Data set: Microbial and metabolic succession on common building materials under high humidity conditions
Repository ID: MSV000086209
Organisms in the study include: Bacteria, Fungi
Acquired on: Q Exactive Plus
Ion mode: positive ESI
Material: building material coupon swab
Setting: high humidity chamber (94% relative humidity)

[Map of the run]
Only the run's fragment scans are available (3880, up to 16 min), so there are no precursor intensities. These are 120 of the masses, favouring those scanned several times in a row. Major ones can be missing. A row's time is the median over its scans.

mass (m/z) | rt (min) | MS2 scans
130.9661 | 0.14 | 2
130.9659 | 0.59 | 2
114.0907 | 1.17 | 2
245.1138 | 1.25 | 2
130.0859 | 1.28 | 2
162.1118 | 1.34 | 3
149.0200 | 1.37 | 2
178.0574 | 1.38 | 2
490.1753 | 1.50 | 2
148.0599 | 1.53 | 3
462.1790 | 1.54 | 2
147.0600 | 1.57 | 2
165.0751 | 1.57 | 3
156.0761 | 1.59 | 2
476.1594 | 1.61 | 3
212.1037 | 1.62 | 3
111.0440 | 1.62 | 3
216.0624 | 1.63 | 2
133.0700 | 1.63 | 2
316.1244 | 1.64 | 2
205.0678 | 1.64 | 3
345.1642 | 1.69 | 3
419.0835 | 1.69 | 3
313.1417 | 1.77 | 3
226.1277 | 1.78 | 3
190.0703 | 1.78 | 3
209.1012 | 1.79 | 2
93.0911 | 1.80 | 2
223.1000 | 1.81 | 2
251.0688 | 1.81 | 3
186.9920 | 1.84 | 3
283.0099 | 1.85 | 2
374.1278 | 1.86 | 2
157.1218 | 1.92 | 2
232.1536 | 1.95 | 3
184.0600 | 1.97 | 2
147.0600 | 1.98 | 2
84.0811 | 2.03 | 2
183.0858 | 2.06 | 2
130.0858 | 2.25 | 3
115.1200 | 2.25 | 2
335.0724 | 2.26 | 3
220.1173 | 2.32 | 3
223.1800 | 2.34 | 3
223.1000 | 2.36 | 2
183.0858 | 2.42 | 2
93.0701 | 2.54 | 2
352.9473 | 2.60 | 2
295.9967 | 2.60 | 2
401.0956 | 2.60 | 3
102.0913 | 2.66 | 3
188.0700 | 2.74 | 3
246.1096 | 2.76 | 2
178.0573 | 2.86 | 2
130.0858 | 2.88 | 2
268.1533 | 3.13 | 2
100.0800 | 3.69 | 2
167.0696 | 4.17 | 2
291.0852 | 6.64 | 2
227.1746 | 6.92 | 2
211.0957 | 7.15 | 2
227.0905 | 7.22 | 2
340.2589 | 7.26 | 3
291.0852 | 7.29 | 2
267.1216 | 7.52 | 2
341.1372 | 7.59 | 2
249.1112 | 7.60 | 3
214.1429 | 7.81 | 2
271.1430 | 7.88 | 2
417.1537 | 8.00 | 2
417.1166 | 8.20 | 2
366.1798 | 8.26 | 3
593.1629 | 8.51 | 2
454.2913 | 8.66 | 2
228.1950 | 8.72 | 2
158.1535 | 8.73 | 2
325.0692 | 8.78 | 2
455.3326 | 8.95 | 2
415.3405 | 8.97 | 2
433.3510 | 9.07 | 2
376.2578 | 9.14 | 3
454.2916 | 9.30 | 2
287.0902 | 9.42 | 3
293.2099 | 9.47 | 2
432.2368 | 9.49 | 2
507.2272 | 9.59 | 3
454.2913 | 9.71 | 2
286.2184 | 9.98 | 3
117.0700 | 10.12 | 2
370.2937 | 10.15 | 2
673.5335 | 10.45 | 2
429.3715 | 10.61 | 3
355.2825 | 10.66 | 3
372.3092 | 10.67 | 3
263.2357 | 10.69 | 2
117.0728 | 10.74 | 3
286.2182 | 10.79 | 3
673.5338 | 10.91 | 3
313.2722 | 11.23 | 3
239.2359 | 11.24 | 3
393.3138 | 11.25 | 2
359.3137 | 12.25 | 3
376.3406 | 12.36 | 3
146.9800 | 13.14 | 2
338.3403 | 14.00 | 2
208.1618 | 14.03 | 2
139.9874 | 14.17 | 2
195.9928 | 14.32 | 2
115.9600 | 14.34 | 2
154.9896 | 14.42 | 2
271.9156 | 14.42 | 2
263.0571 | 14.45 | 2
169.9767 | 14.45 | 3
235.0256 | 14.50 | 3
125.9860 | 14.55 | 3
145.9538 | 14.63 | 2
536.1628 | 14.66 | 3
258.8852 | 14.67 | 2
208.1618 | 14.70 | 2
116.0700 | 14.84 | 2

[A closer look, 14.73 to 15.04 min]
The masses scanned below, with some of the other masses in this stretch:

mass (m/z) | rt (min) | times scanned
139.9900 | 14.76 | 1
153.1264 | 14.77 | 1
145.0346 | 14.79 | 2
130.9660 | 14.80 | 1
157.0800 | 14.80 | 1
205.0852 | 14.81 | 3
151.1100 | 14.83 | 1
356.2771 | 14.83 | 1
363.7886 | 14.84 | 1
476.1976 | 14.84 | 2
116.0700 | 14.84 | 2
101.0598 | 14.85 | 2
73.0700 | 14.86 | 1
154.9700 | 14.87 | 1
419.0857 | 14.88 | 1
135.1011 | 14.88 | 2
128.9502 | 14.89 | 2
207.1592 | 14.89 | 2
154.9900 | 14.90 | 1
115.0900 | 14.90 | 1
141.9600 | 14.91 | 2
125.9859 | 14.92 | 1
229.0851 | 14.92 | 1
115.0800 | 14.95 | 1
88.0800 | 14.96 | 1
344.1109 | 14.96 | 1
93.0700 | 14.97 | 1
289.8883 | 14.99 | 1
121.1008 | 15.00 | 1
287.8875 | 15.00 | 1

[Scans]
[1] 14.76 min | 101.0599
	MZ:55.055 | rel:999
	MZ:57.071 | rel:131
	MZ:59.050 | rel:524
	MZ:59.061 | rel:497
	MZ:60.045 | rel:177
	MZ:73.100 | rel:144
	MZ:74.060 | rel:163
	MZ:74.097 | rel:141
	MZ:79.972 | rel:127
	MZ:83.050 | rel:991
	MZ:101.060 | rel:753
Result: Composition C5H9O2+; not identified further. Possibly formed in the source. Confidence 1.00.
Fragment ions:
  55.055: C4H7+ (loss of CH2O2)
  57.071: C4H9+ (loss of CO2)
  59.050: C3H7O+ (loss of C2H2O)
  83.050: C5H7O+ (loss of H2O)
  101.060: C5H9O2+ precursor

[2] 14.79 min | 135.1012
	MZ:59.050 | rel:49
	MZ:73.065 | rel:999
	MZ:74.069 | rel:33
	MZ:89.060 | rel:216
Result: Composition C6H15O3+; not identified further. Confidence 1.00.
Fragment ions:
  59.050: C3H7O+ (loss of C3H8O2)
  73.065: C4H9O+ (loss of C2H6O2)
  89.060: C4H9O2+ (loss of C2H6O)

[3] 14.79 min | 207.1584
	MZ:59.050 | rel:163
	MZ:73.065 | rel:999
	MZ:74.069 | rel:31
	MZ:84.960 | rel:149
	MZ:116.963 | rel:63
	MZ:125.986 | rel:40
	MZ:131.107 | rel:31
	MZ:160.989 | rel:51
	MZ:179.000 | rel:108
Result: C10H23O4+; most likely C10H22O4 as [M+H]+. No structure assigned. Confidence 0.97.
Possible structures for C10H22O4 [M+H]+ (probability):
  COCC(C)OCC(C)OCC(C)O (0.44)
  2-[2-(2-methoxypropoxy)propoxy]propan-1-ol, COC(C)COC(C)COC(C)CO (0.04)
  other (0.52)
Fragment ions:
  59.050: C3H7O+ (loss of C7H16O3)
  73.065: C4H9O+ (loss of C6H14O3)

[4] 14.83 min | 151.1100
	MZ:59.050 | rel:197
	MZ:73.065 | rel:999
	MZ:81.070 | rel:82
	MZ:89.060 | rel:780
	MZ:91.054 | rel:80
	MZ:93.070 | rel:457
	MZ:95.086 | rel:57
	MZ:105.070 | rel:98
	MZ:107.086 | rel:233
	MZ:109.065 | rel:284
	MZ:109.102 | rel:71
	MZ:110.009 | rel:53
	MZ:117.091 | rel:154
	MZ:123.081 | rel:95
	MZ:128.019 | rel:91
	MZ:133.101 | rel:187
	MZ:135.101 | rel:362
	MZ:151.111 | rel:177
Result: Composition C10H15O+; not identified further. Confidence 0.92.
Fragment ions:
  59.050: C3H7O+ (loss of C7H8)
  73.065: C4H9O+ (loss of C6H6)
  81.070: C6H9+ (loss of C4H6O)
  91.054: C7H7+ (loss of C3H8O)
  93.070: C7H9+ (loss of C3H6O)
  95.086: C7H11+ (loss of C3H4O)
  105.070: C8H9+ (loss of C2H6O)
  107.086: C8H11+ (loss of C2H4O)
  109.065: C7H9O+ (loss of C3H6)
  109.102: C8H13+ (loss of C2H2O)
  123.081: C8H11O+ (loss of C2H4)
  133.101: C10H13+ (loss of H2O)
  151.111: C10H15O+ precursor

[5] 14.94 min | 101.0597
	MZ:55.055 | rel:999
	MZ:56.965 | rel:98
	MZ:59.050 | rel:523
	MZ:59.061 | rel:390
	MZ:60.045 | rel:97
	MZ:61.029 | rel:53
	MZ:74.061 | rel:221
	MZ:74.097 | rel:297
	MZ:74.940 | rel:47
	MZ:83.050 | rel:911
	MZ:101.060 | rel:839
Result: Composition C5H9O2+; not identified further. Possibly formed in the source. Confidence 1.00.
Fragment ions:
  55.055: C4H7+ (loss of CH2O2)
  59.050: C3H7O+ (loss of C2H2O)
  61.029: C2H5O2+ (loss of C3H4)
  83.050: C5H7O+ (loss of H2O)
  101.060: C5H9O2+ precursor

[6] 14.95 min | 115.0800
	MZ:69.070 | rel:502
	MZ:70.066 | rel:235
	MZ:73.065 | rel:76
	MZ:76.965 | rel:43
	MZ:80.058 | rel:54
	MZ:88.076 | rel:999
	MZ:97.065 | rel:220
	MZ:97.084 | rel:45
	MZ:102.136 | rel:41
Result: Not annotated.

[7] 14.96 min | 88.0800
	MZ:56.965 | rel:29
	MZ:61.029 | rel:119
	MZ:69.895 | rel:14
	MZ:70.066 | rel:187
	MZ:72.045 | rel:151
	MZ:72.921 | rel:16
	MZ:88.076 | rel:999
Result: Unassigned.

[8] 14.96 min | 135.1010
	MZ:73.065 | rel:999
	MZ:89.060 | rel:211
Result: Composition C6H15O3+; not identified further. Confidence 1.00. Class: Organooxygen compounds.
Fragment ions:
  73.065: C4H9O+ (loss of C2H6O2)
  89.060: C4H9O2+ (loss of C2H6O)

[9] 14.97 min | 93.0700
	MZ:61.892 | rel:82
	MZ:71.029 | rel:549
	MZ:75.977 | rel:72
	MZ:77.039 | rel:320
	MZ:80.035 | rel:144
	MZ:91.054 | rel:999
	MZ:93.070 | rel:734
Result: Composition C7H9+; not identified further. This scan alone may not settle the call.

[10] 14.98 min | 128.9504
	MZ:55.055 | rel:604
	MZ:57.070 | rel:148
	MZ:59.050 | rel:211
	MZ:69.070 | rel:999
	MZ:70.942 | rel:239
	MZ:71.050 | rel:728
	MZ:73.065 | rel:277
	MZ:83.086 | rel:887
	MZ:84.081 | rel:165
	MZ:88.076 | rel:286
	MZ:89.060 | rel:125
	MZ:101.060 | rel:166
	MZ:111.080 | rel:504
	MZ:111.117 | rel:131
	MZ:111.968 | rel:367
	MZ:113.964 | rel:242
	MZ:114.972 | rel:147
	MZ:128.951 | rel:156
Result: Unassigned.

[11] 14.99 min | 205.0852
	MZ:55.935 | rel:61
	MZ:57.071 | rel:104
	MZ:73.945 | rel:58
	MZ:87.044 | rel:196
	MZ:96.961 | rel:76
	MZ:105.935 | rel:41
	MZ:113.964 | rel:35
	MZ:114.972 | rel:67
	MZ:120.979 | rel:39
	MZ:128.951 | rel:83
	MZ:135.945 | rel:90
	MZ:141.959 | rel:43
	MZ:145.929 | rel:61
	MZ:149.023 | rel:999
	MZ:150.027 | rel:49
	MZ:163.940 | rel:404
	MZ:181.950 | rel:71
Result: [M+H-H2O]+ of C12H14O4; a weak lead is Monobutyl phthalate, CCCCOC(=O)c1ccccc1C(=O)O or something close to it. Confidence 0.67. Class: Benzene and substituted derivatives.
Possible structures for C12H14O4 [M+H-H2O]+ (probability):
  Monobutyl phthalate, CCCCOC(=O)c1ccccc1C(=O)O (0.30)
  other (0.70)
Fragment ions:
  57.071: C4H9+ (loss of C8H4O3)
  87.044: C4H7O2+ (loss of C8H6O)
  149.023: C8H5O3+ (loss of C4H8)

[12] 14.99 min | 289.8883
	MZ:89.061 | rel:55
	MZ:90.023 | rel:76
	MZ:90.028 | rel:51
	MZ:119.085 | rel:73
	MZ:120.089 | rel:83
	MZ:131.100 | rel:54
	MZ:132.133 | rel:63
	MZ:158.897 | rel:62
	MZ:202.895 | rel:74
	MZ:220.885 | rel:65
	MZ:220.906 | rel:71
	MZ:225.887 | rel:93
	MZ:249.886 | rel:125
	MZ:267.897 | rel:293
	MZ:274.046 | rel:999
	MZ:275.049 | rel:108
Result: Likely inorganic or metal-containing ion. This scan alone may not settle the call. Confidence 0.78.

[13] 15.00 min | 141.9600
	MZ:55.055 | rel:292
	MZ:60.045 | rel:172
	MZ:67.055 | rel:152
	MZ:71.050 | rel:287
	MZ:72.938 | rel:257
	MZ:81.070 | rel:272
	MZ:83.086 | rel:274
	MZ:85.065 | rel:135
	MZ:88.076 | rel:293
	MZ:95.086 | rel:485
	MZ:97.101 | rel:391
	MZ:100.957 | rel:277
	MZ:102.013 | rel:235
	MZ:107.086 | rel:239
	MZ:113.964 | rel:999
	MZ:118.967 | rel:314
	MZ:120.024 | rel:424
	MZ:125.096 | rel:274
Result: No annotation.

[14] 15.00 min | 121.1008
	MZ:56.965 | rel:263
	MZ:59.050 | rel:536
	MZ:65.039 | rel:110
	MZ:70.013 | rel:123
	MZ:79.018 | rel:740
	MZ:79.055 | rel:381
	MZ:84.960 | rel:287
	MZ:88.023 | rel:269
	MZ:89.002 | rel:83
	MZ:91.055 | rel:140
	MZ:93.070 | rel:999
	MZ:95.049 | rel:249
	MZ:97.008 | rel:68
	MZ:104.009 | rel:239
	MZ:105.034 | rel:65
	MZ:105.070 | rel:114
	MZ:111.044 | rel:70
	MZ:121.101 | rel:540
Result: Composition C9H13+; not identified further. Another ion of the same compound would help confirm this.

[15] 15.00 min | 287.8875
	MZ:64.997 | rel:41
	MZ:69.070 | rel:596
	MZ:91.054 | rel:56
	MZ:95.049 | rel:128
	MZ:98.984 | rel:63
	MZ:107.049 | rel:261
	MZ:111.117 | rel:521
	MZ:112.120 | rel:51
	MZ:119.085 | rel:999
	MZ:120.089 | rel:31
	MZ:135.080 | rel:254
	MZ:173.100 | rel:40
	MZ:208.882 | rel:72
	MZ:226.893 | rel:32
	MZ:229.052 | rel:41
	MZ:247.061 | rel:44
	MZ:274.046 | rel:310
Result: Fragments with one fitting formula: 69.070 C5H9+.

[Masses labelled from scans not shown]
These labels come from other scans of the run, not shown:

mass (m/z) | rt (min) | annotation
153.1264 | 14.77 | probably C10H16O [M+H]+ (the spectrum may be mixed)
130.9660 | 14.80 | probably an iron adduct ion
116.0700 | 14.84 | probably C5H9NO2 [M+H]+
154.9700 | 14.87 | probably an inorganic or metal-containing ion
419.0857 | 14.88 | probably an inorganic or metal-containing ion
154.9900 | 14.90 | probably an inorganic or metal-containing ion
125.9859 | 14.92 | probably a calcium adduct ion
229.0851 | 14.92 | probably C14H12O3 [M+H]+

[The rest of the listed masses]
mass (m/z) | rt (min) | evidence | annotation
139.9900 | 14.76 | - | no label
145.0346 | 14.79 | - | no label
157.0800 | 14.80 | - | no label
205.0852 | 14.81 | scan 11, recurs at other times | tentatively Monobutyl phthalate or an isomer, C12H14O4 [M+H-H2O]+, usually a lab contaminant (perhaps background, or a peak's tail)
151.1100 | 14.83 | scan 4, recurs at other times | C10H15O+ (perhaps background, or a peak's tail)
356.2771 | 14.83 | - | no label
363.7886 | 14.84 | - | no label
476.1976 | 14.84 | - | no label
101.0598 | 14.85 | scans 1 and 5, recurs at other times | C5H9O2+ (perhaps background, or a peak's tail)
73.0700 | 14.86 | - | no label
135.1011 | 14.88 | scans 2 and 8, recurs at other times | C6H15O3+ (perhaps background, or a peak's tail)
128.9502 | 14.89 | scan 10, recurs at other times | no label (perhaps background, or a peak's tail)
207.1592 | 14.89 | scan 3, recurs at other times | probably C10H22O4 [M+H]+ (perhaps background, or a peak's tail)
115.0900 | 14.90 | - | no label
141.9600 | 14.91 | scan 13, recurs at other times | no label (perhaps background, or a peak's tail)
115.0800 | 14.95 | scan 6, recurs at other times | no label (perhaps background, or a peak's tail)
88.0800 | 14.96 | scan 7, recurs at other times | no label (perhaps background, or a peak's tail)
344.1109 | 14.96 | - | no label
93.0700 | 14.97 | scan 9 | probably C7H9+
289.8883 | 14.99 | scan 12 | probably an inorganic or metal-containing ion
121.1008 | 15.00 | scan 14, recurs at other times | probably C9H13+ (perhaps background, or a peak's tail)
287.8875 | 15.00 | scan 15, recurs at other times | no label (perhaps background, or a peak's tail)